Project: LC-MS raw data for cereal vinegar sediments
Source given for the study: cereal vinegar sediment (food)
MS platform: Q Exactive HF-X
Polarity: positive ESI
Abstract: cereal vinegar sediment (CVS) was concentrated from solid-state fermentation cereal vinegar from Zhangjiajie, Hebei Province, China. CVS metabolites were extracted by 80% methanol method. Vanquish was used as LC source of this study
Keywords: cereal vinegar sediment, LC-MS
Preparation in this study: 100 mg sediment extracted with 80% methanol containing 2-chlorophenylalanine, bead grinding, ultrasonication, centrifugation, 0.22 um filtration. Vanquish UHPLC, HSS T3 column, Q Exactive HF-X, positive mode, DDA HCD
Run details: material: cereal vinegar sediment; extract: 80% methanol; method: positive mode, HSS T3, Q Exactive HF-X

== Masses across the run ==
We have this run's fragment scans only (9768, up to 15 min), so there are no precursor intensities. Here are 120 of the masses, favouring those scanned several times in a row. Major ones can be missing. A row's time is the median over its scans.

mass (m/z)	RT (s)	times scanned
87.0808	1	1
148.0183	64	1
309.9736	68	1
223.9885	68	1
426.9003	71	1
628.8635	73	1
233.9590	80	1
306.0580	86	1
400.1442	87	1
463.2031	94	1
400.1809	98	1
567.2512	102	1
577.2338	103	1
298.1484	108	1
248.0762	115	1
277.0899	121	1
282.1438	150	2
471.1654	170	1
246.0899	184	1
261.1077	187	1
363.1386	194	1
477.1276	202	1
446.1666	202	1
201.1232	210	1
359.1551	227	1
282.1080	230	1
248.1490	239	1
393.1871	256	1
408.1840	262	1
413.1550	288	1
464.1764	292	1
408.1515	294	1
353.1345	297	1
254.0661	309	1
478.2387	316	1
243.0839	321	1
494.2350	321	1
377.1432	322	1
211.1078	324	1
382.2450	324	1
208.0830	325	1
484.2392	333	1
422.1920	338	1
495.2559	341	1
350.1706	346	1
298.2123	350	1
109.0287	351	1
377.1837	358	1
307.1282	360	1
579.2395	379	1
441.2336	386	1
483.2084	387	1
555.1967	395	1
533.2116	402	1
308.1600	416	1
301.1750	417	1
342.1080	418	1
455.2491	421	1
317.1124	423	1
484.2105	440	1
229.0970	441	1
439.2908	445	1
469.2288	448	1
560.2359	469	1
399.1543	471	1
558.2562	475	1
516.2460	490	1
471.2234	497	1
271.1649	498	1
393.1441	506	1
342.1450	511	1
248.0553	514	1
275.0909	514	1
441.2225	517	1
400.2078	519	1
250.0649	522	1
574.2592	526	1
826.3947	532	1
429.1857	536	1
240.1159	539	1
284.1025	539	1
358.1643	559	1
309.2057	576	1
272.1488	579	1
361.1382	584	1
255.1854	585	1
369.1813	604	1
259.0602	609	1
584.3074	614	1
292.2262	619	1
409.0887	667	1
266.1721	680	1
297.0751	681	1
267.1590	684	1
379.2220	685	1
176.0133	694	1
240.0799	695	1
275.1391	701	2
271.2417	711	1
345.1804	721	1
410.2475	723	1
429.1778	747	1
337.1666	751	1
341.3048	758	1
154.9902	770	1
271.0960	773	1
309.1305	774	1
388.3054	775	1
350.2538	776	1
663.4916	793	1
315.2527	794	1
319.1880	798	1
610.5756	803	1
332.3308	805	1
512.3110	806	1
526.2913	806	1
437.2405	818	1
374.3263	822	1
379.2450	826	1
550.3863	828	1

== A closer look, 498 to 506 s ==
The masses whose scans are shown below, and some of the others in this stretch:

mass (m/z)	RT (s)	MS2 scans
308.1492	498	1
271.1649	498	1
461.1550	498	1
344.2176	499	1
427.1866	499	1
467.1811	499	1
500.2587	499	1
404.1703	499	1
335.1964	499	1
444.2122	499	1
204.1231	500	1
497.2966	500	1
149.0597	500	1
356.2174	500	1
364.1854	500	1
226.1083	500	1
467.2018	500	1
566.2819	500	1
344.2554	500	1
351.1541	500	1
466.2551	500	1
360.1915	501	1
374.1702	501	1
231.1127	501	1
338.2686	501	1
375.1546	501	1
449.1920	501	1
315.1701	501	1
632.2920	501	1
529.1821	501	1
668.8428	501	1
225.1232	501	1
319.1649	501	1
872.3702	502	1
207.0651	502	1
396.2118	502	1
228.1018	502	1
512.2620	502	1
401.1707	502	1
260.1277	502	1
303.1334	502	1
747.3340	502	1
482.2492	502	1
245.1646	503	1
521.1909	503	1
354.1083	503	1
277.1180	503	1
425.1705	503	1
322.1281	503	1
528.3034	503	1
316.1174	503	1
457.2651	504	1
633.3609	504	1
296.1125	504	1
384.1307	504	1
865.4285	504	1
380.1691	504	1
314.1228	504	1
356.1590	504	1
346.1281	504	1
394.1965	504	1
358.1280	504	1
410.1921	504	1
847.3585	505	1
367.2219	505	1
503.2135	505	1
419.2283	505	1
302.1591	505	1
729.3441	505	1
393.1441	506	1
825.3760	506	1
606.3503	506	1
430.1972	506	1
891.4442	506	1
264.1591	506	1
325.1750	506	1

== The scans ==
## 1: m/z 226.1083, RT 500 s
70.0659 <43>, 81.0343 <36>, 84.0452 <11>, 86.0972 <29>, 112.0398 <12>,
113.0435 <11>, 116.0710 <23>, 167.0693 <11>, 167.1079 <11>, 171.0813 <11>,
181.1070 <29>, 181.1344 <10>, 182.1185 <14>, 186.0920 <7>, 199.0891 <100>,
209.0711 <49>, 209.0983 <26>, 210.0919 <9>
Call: Neutral losses: CO2 to 182.1185. Fragments with one fitting formula: 167.1079 C10H15O2+, 116.0710 C5H10NO2+, 112.0398 C5H6NO2+, 86.0972 C5H12N+, 84.0452 C4H6NO+, 81.0343 C5H5O+, 70.0659 C4H8N+. Commonly read as 86.0972 (leucine or isoleucine immonium), 70.0659 (proline immonium), though other structures fit.

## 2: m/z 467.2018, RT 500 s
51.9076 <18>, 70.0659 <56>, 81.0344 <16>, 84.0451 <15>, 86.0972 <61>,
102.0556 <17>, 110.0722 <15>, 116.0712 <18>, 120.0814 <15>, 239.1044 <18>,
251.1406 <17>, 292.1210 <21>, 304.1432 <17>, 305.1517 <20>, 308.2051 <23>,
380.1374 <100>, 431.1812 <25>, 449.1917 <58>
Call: Neutral losses: C6H10O5 to 305.1517. Fragments with one fitting formula: 120.0814 C8H10N+, 116.0712 C5H10NO2+, 110.0722 C5H8N3+, 102.0556 C4H8NO2+, 86.0972 C5H12N+, 84.0451 C4H6NO+, 81.0344 C5H5O+, 70.0659 C4H8N+. Commonly read as 86.0972 (leucine or isoleucine immonium), 70.0659 (proline immonium), though other structures fit.

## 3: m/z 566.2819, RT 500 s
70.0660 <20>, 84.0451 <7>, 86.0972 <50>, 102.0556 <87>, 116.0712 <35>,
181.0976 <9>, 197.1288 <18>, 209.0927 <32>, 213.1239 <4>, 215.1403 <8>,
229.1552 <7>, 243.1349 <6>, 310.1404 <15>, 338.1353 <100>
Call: Fragments with one fitting formula: 116.0712 C5H10NO2+, 102.0556 C4H8NO2+, 86.0972 C5H12N+, 84.0451 C4H6NO+, 70.0660 C4H8N+. Commonly read as 86.0972 (leucine or isoleucine immonium), 70.0660 (proline immonium), though other structures fit.

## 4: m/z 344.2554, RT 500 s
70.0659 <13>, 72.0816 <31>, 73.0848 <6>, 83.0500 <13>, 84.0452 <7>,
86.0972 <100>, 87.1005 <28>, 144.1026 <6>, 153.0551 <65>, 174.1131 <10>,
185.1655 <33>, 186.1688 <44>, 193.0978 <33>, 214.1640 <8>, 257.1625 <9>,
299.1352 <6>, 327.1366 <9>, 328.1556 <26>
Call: Tentative composition C17H34N3O4+. This scan alone may not settle the call.
Annotated peaks:
- 185.1655 C10H21N2O+
- 174.1131 C8H16NO3+
- 153.0551 C8H9O3+
- 144.1026 C7H14NO2+
- 86.0972 C5H12N+
- 84.0452 C4H6NO+
- 83.0500 C5H7O+
- 72.0816 C4H10N+
- 70.0659 C4H8N+

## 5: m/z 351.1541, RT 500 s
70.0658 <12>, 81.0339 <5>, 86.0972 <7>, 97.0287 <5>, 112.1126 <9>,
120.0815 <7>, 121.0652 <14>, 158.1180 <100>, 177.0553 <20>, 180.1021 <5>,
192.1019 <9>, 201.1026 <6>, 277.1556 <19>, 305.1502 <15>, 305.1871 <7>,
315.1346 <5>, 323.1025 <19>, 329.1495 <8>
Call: C17H23N2O6+; most likely C17H22N2O6 as [M+H]+. No structure assigned.
Annotated peaks:
- 315.1346 C17H19N2O4+ loss of 2 H2O
- 305.1502 C16H21N2O4+ loss of CH2O2
- 277.1556 C15H21N2O3+ loss of C2H2O3
- 201.1026 C12H13N2O+
- 192.1019 C11H14NO2+
- 180.1021 C10H14NO2+
- 177.0553 C10H9O3+
- 158.1180 C8H16NO2+
- 121.0652 C8H9O+
- 120.0815 C8H10N+
- 112.1126 C7H14N+
- 97.0287 C5H5O2+
- 86.0972 C5H12N+
- 81.0339 C5H5O+
- 70.0658 C4H8N+

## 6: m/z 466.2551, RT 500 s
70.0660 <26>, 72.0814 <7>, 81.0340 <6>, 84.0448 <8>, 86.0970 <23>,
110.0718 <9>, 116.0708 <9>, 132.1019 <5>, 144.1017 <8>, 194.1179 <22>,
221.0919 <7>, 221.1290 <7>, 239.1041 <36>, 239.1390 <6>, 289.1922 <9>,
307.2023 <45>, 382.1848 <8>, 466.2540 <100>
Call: Fragments with one fitting formula: 116.0708 C5H10NO2+, 110.0718 C5H8N3+, 86.0970 C5H12N+, 84.0448 C4H6NO+, 81.0340 C5H5O+, 72.0814 C4H10N+. Commonly read as 110.0718 (histidine immonium), 86.0970 (leucine or isoleucine immonium), 84.0448 (glutamate or glutamine fragment), though other structures fit.

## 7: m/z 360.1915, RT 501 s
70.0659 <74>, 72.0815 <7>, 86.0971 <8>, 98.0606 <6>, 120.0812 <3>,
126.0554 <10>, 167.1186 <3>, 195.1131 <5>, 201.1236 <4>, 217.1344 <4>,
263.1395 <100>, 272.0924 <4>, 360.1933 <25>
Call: [M+H]+ of C19H25N3O4; a weak lead is Pro-Pro-Phe, O=C(O)C(Cc1ccccc1)NC(=O)C1CCCN1C(=O)C1CCCN1 or something close to it. Class: Polypeptides.
Annotated peaks:
- 360.1933 precursor
- 263.1395 C14H19N2O3+ loss of C5H7NO
- 201.1236 C9H17N2O3+
- 195.1131 C10H15N2O2+
- 126.0554 C6H8NO2+
- 98.0606 C5H8NO+
- 86.0971 C5H12N+
- 72.0815 C4H10N+
- 70.0659 C4H8N+

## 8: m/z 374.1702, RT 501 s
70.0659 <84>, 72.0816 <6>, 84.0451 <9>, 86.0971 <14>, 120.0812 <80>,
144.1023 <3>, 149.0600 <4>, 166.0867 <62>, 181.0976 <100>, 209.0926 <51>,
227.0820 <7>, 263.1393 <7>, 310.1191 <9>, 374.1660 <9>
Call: C19H24N3O5+; most likely C19H23N3O5 as [M+H]+. No structure assigned.
Possible structures for C19H23N3O5 [M+H]+ (probability):
- O=C1CCC(C(=O)N2CCCC2C(=O)NC(Cc2ccccc2)C(=O)O)N1 (in silico), p=0.12
- O=C1CCC(C(=O)NC(Cc2ccccc2)C(=O)N2CCCC2C(=O)O)N1, p=0.05
- none of these, p=0.83
Annotated peaks:
- 310.1191 C17H16N3O3+
- 263.1393 C14H19N2O3+
- 227.0820 C13H11N2O2+
- 209.0926 C10H13N2O3+
- 181.0976 C9H13N2O2+
- 166.0867 C9H12NO2+
- 120.0812 C8H10N+
- 86.0971 C5H12N+
- 84.0451 C4H6NO+
- 72.0816 C4H10N+
- 70.0659 C4H8N+

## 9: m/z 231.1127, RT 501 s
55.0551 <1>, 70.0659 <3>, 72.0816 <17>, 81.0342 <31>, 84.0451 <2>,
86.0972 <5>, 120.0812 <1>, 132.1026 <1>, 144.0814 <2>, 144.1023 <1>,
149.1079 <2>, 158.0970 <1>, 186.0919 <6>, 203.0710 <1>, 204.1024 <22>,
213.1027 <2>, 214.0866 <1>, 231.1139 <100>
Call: Composition C13H15N2O2+; not identified further.
Annotated peaks:
- 231.1139 precursor
- 213.1027 C13H13N2O+ loss of H2O
- 204.1024 C12H14NO2+ loss of HCN
- 186.0919 C12H12NO+ loss of CH3NO
- 149.1079 C9H13N2+ loss of C4H2O2
- 144.0814 C10H10N+ loss of C3H5NO2
- 120.0812 C8H10N+
- 84.0451 C4H6NO+
- 81.0342 C5H5O+
- 72.0816 C4H10N+
- 70.0659 C4H8N+
- 55.0551 C4H7+

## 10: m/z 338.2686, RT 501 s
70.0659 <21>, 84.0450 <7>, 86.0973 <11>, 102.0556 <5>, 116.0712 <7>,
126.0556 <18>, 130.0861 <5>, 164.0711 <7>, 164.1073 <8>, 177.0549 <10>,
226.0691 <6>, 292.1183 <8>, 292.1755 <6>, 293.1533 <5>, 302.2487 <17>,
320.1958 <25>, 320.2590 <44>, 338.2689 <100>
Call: Composition C20H36NO3+; not identified further.
Annotated peaks:
- 338.2689 precursor
- 320.2590 C20H34NO2+ loss of H2O
- 302.2487 C20H32NO+ loss of 2 H2O
- 164.1073 C10H14NO+
- 164.0711 C9H10NO2+
- 130.0861 C6H12NO2+
- 126.0556 C6H8NO2+
- 116.0712 C5H10NO2+
- 102.0556 C4H8NO2+
- 86.0973 C5H12N+
- 84.0450 C4H6NO+
- 70.0659 C4H8N+

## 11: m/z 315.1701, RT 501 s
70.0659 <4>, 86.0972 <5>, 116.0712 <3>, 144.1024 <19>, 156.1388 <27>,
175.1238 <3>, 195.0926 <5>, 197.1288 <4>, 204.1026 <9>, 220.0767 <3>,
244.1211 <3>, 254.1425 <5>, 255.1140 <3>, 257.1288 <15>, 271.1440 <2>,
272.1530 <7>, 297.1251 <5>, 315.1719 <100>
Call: C18H23N2O3+; most likely C18H22N2O3 as [M+H]+. No structure assigned.
Annotated peaks:
- 315.1719 precursor
- 272.1530 C16H20N2O2+•
- 257.1288 C15H17N2O2+ loss of C3H6O
- 255.1140 C15H15N2O2+ loss of C3H8O
- 254.1425 C16H18N2O+•
- 244.1211 C14H16N2O2+•
- 220.0767 C15H10NO+
- 204.1026 C12H14NO2+
- 197.1288 C10H17N2O2+
- 195.0926 C13H11N2+
- 175.1238 C11H15N2+
- 156.1388 C9H18NO+
- 144.1024 C7H14NO2+
- 116.0712 C5H10NO2+
- 86.0972 C5H12N+
- 70.0659 C4H8N+

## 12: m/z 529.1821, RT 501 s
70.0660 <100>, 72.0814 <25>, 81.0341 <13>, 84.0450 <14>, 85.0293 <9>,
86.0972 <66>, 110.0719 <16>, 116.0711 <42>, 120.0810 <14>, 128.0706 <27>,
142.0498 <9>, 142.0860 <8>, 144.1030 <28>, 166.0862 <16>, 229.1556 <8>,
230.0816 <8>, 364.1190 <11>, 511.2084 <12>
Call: Fragments with one fitting formula: 144.1030 C7H14NO2+, 128.0706 C6H10NO2+, 120.0810 C8H10N+, 116.0711 C5H10NO2+, 110.0719 C5H8N3+, 86.0972 C5H12N+, 85.0293 C4H5O2+, 84.0450 C4H6NO+, 81.0341 C5H5O+, 72.0814 C4H10N+. Commonly read as 110.0719 (histidine immonium), 86.0972 (leucine or isoleucine immonium), though other structures fit.

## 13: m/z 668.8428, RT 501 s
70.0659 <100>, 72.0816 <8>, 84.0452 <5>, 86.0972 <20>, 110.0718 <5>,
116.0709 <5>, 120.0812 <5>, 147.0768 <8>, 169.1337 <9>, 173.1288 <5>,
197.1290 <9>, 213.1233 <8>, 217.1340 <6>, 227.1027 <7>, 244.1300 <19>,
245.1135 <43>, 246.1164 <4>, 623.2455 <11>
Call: Fragments with one fitting formula: 147.0768 C5H11N2O3+, 116.0709 C5H10NO2+, 110.0718 C5H8N3+, 86.0972 C5H12N+, 84.0452 C4H6NO+, 72.0816 C4H10N+, 70.0659 C4H8N+. Commonly read as 86.0972 (leucine or isoleucine immonium), 70.0659 (proline immonium), though other structures fit.

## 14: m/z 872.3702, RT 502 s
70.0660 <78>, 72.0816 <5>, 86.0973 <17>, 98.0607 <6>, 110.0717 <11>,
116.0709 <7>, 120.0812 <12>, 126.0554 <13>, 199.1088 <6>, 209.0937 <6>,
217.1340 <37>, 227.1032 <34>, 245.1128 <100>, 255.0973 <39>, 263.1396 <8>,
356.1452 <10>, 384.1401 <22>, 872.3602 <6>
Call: Fragments with one fitting formula: 126.0554 C6H8NO2+, 120.0812 C8H10N+, 116.0709 C5H10NO2+, 110.0717 C5H8N3+, 98.0607 C5H8NO+, 86.0973 C5H12N+, 72.0816 C4H10N+, 70.0660 C4H8N+. Commonly read as 86.0973 (leucine or isoleucine immonium), 70.0660 (proline immonium), though other structures fit.

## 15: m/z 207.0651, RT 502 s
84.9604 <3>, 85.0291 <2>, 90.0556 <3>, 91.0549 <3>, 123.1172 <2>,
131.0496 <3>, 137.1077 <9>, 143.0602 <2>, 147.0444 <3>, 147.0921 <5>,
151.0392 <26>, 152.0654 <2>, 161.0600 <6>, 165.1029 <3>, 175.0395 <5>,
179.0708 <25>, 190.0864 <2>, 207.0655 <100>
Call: Composition C11H11O4+; not identified further.
Possible structures for C11H12O5 [M+H-H2O]+ (probability):
- 4-(4-hydroxy-3-methoxyphenyl)-4-oxobutanoic acid, COc1cc(C(=O)CCC(=O)O)ccc1O, p=0.14
- none of these, p=0.86
Annotated peaks:
- 207.0655 precursor
- 179.0708 C10H11O3+ loss of CO
- 175.0395 C10H7O3+ loss of CH4O
- 161.0600 C10H9O2+ loss of CH2O2
- 151.0392 C8H7O3+ loss of C3H4O
- 147.0444 C9H7O2+ loss of C2H4O2
- 131.0496 C9H7O+ loss of C2H4O3
- 91.0549 C7H7+
- 85.0291 C4H5O2+

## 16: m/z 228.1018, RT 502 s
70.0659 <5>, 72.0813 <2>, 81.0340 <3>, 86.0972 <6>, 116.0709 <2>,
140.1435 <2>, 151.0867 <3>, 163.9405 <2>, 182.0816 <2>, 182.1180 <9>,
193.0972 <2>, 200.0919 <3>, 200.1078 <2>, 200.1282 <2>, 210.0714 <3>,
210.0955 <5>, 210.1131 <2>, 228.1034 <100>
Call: Tentative composition C14H14NO2+.

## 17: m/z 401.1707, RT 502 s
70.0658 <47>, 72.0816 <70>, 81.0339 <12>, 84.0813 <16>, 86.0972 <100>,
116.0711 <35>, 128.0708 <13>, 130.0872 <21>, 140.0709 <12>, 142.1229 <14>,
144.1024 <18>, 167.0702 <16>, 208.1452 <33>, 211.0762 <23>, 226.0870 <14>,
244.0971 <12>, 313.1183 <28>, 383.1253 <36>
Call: Fragments with one fitting formula: 144.1024 C7H14NO2+, 142.1229 C8H16NO+, 140.0709 C7H10NO2+, 130.0872 C6H12NO2+, 128.0708 C6H10NO2+, 116.0711 C5H10NO2+, 86.0972 C5H12N+, 84.0813 C5H10N+, 81.0339 C5H5O+, 72.0816 C4H10N+, 70.0658 C4H8N+. Commonly read as 86.0972 (leucine or isoleucine immonium), 84.0813 (lysine or pipecolate immonium), 70.0658 (proline immonium), though other structures fit.

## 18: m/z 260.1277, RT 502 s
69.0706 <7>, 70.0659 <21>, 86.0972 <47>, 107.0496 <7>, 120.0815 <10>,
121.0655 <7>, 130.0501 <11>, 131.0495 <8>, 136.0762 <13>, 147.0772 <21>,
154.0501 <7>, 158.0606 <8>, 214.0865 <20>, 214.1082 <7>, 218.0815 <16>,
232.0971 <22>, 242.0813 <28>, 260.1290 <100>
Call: Tentative composition C15H18NO3+.
Annotated peaks:
- 260.1290 precursor
- 232.0971 C13H14NO3+ loss of C2H4
- 218.0815 C12H12NO3+ loss of C3H6
- 214.0865 C13H12NO2+ loss of C2H6O
- 158.0606 C10H8NO+
- 154.0501 C7H8NO3+
- 136.0762 C8H10NO+
- 131.0495 C9H7O+
- 130.0501 C5H8NO3+
- 121.0655 C8H9O+
- 120.0815 C8H10N+
- 107.0496 C7H7O+
- 86.0972 C5H12N+
- 70.0659 C4H8N+
- 69.0706 C5H9+

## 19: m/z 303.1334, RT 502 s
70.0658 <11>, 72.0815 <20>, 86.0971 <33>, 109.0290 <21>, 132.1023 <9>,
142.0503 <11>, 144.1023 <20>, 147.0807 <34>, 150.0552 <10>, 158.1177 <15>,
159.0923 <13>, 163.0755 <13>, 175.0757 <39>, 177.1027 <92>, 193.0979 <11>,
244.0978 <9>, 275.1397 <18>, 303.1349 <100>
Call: Composition C16H19N2O4+; not identified further.
Annotated peaks:
- 303.1349 precursor
- 275.1397 C15H19N2O3+ loss of CO
- 244.0978 C14H14NO3+ loss of C2H5NO
- 193.0979 C10H13N2O2+
- 177.1027 C10H13N2O+
- 175.0757 C11H11O2+
- 163.0755 C10H11O2+
- 159.0923 C10H11N2+
- 150.0552 C8H8NO2+
- 147.0807 C10H11O+
- 144.1023 C7H14NO2+
- 142.0503 C6H8NO3+
- 132.1023 C6H14NO2+
- 109.0290 C6H5O2+
- 86.0971 C5H12N+
- 72.0815 C4H10N+
- 70.0658 C4H8N+

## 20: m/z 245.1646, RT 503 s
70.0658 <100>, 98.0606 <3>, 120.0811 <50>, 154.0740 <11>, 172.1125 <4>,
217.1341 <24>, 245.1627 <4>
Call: Composition C15H21N2O+; not identified further.
Annotated peaks:
- 217.1341 C13H17N2O+ loss of C2H4
- 172.1125 C12H14N+ loss of C3H7NO
- 120.0811 C8H10N+
- 70.0658 C4H8N+

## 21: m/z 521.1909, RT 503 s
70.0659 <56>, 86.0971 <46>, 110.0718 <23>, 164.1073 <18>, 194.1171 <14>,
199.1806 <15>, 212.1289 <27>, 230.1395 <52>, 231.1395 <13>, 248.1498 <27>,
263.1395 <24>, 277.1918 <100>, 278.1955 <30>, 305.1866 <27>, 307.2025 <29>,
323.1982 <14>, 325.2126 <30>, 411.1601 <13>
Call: Fragments with one fitting formula: 164.1073 C10H14NO+, 110.0718 C5H8N3+, 86.0971 C5H12N+, 70.0659 C4H8N+. Commonly read as 110.0718 (histidine immonium), 86.0971 (leucine or isoleucine immonium), 70.0659 (proline immonium), though other structures fit.

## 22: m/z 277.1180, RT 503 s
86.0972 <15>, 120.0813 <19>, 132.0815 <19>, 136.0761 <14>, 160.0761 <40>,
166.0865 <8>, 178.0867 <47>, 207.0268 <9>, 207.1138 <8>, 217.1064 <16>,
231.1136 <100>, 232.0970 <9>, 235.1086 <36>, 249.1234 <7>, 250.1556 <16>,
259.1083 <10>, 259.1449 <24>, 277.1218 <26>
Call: C14H17N2O4+; most likely C14H16N2O4 as [M+H]+. No structure assigned.
Annotated peaks:
- 277.1218 precursor
- 259.1083 C14H15N2O3+ loss of H2O
- 235.1086 C12H15N2O3+ loss of C2H2O
- 232.0970 C13H14NO3+ loss of CH3NO
- 231.1136 C13H15N2O2+ loss of CH2O2
- 207.1138 C11H15N2O2+ loss of C3H2O2
- 178.0867 C10H12NO2+ loss of C4H5NO2
- 166.0865 C9H12NO2+
- 160.0761 C10H10NO+
- 136.0761 C8H10NO+
- 132.0815 C9H10N+
- 120.0813 C8H10N+
- 86.0972 C5H12N+

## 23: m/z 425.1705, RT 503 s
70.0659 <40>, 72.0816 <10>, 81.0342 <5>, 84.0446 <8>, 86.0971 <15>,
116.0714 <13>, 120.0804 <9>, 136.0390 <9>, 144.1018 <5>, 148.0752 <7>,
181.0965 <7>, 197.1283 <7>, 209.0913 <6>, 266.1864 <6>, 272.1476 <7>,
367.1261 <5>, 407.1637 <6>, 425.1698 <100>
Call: Fragments with one fitting formula: 116.0714 C5H10NO2+, 86.0971 C5H12N+, 84.0446 C4H6NO+, 81.0342 C5H5O+, 70.0659 C4H8N+. Commonly read as 86.0971 (leucine or isoleucine immonium), 84.0446 (glutamate or glutamine fragment), 70.0659 (proline immonium), though other structures fit.

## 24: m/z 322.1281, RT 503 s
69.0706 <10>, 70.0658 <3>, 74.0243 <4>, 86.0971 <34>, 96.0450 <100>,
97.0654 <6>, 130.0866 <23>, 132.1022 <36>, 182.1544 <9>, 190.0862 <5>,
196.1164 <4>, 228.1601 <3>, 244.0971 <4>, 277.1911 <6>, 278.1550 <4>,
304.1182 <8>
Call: C16H20NO6+; most likely C16H19NO6 as [M+H]+. No structure assigned.
Annotated peaks:
- 304.1182 C16H18NO5+ loss of H2O
- 190.0862 C11H12NO2+
- 132.1022 C6H14NO2+
- 130.0866 C6H12NO2+
- 97.0654 C6H9O+
- 96.0450 C5H6NO+
- 86.0971 C5H12N+
- 69.0706 C5H9+

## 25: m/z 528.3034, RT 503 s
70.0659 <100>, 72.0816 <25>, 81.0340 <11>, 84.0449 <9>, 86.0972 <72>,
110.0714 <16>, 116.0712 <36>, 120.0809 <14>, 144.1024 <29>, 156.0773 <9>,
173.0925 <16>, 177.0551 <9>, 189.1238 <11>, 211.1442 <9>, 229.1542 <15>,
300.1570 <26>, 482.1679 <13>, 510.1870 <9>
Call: Fragments with one fitting formula: 173.0925 C7H13N2O3+, 156.0773 C6H10N3O2+, 144.1024 C7H14NO2+, 120.0809 C8H10N+, 116.0712 C5H10NO2+, 110.0714 C5H8N3+, 86.0972 C5H12N+, 84.0449 C4H6NO+, 81.0340 C5H5O+, 72.0816 C4H10N+, 70.0659 C4H8N+. Commonly read as 110.0714 (histidine immonium), 86.0972 (leucine or isoleucine immonium), 70.0659 (proline immonium), though other structures fit.

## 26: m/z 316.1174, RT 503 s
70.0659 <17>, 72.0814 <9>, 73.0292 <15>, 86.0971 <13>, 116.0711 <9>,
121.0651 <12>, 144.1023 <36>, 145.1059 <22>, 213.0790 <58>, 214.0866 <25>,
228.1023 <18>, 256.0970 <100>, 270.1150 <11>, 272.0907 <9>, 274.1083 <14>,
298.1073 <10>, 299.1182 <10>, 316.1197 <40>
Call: Composition C17H18NO5+; not identified further.
Annotated peaks:
- 316.1197 precursor
- 274.1083 C15H16NO4+ loss of C2H2O
- 256.0970 C15H14NO3+ loss of C2H4O2
- 228.1023 C14H14NO2+ loss of C3H4O3
- 214.0866 C13H12NO2+
- 213.0790 C13H11NO2+•
- 121.0651 C8H9O+
- 116.0711 C5H10NO2+
- 86.0971 C5H12N+
- 73.0292 C3H5O2+
- 72.0814 C4H10N+
- 70.0659 C4H8N+

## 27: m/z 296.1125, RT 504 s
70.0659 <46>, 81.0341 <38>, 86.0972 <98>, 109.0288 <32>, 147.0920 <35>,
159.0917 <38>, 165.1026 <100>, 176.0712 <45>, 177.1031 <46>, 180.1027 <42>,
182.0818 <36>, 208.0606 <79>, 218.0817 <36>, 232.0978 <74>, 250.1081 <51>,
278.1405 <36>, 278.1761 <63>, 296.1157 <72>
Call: C14H18NO6+; most likely C14H17NO6 as [M+H]+. No structure assigned.
Annotated peaks:
- 296.1157 precursor
- 250.1081 C13H16NO4+ loss of CH2O2
- 232.0978 C13H14NO3+ loss of CH2O2 + H2O
- 218.0817 C12H12NO3+ loss of C2H6O3
- 208.0606 C10H10NO4+ loss of C4H8O2
- 182.0818 C9H12NO3+
- 180.1027 C10H14NO2+
- 176.0712 C10H10NO2+
- 109.0288 C6H5O2+
- 86.0972 C5H12N+
- 81.0341 C5H5O+
- 70.0659 C4H8N+

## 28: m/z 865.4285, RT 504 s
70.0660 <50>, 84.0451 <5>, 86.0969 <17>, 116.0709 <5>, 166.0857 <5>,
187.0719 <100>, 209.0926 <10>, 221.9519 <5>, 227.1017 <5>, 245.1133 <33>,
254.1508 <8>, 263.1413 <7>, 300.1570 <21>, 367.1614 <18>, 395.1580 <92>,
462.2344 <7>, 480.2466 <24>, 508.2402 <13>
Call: Fragments with one fitting formula: 116.0709 C5H10NO2+, 86.0969 C5H12N+. Commonly read as 86.0969 (leucine or isoleucine immonium), though other structures fit.

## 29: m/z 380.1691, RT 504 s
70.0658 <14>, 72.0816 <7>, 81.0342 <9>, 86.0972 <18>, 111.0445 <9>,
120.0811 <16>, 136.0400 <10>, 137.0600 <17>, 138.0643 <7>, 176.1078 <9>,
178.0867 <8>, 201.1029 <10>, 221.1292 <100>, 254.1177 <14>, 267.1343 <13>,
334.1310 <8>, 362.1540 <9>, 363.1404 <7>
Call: Fragments with one fitting formula: 120.0811 C8H10N+, 111.0445 C6H7O2+, 86.0972 C5H12N+, 81.0342 C5H5O+, 72.0816 C4H10N+, 70.0658 C4H8N+. Commonly read as 120.0811 (phenylalanine immonium), 86.0972 (leucine or isoleucine immonium), though other structures fit.

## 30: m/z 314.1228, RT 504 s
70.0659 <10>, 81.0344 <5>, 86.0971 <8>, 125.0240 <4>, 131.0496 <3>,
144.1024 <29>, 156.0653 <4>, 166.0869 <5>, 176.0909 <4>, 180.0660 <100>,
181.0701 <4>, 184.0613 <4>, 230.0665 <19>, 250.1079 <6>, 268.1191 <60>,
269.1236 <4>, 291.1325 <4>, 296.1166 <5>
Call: C14H20NO7+; most likely C14H19NO7 as [M+H]+. No structure assigned. Class: Carboxylic acids and derivatives.
Annotated peaks:
- 268.1191 C13H18NO5+ loss of CH2O2
- 250.1079 C13H16NO4+ loss of CH2O2 + H2O
- 230.0665 C9H12NO6+ loss of C5H8O
- 180.0660 C9H10NO3+
- 166.0869 C9H12NO2+
- 144.1024 C7H14NO2+
- 86.0971 C5H12N+
- 81.0344 C5H5O+
- 70.0659 C4H8N+

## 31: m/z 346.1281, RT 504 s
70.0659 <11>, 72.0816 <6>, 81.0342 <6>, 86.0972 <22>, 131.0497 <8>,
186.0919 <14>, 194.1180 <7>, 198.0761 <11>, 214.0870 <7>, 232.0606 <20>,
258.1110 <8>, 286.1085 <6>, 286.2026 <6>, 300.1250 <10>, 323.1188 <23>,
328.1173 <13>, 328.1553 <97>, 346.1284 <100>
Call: Composition C18H20NO6+; not identified further.

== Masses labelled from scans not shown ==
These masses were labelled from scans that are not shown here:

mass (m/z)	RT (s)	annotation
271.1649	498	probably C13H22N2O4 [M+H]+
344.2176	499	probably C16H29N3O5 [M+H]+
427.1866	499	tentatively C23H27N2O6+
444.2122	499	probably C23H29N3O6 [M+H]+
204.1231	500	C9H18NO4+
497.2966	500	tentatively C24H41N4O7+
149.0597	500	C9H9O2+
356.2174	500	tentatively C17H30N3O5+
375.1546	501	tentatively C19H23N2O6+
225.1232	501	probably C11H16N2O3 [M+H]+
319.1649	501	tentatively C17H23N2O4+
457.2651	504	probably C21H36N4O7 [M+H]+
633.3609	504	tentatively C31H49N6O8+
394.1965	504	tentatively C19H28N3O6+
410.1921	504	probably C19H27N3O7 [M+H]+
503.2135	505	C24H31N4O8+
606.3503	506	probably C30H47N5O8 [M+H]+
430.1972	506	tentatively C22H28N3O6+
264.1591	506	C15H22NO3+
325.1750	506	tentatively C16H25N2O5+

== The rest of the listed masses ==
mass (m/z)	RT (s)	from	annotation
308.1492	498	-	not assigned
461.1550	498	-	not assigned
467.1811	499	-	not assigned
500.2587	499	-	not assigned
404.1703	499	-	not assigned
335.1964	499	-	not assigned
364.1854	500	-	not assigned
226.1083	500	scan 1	not assigned
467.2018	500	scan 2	not assigned
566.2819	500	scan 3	not assigned
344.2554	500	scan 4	tentatively C17H34N3O4+
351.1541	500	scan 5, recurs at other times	probably C17H22N2O6 [M+H]+ (perhaps background, or a peak's tail)
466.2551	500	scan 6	not assigned
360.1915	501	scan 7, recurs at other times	tentatively Pro-Pro-Phe or an isomer, C19H25N3O4 [M+H]+ (perhaps background, or a peak's tail)
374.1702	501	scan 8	probably C19H23N3O5 [M+H]+
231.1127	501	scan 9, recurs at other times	C13H15N2O2+ (perhaps background, or a peak's tail)
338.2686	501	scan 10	C20H36NO3+
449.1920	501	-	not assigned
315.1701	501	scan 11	probably C18H22N2O3 [M+H]+
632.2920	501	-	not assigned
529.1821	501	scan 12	not assigned
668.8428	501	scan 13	not assigned
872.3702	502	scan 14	not assigned
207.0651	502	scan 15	C11H11O4+
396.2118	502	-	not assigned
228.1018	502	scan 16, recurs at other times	tentatively C14H14NO2+ (perhaps background, or a peak's tail)
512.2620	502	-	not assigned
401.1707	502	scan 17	not assigned
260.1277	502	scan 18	tentatively C15H18NO3+
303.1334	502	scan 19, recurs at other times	C16H19N2O4+ (perhaps background, or a peak's tail)
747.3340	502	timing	probably [2M+H]+ of the molecule that gives 374.1702 (C19H23N3O5)
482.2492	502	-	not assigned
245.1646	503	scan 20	C15H21N2O+
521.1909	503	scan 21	not assigned
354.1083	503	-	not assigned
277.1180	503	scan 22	probably C14H16N2O4 [M+H]+
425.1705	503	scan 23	not assigned
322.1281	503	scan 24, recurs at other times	probably C16H19NO6 [M+H]+ (perhaps background, or a peak's tail)
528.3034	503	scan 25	not assigned
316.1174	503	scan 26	C17H18NO5+
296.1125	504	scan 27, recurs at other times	probably C14H17NO6 [M+H]+ (perhaps background, or a peak's tail)
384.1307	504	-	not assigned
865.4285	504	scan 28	not assigned
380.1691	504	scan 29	not assigned
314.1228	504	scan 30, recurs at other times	probably C14H19NO7 [M+H]+ (perhaps background, or a peak's tail)
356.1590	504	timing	probably [M+H-H2O]+ of the molecule that gives 374.1702 (C19H23N3O5)
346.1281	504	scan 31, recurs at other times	probably C18H20NO6+ (perhaps background, or a peak's tail)
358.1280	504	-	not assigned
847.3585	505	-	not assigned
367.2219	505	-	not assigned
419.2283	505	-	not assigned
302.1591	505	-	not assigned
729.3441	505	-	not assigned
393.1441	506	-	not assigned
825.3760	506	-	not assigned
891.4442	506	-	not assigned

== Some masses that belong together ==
- At 501 s, 3 masses probably come from one molecule, C19H23N3O5: 374.1702 [M+H]+, 356.1590 [M+H-H2O]+ and 747.3340 [2M+H]+.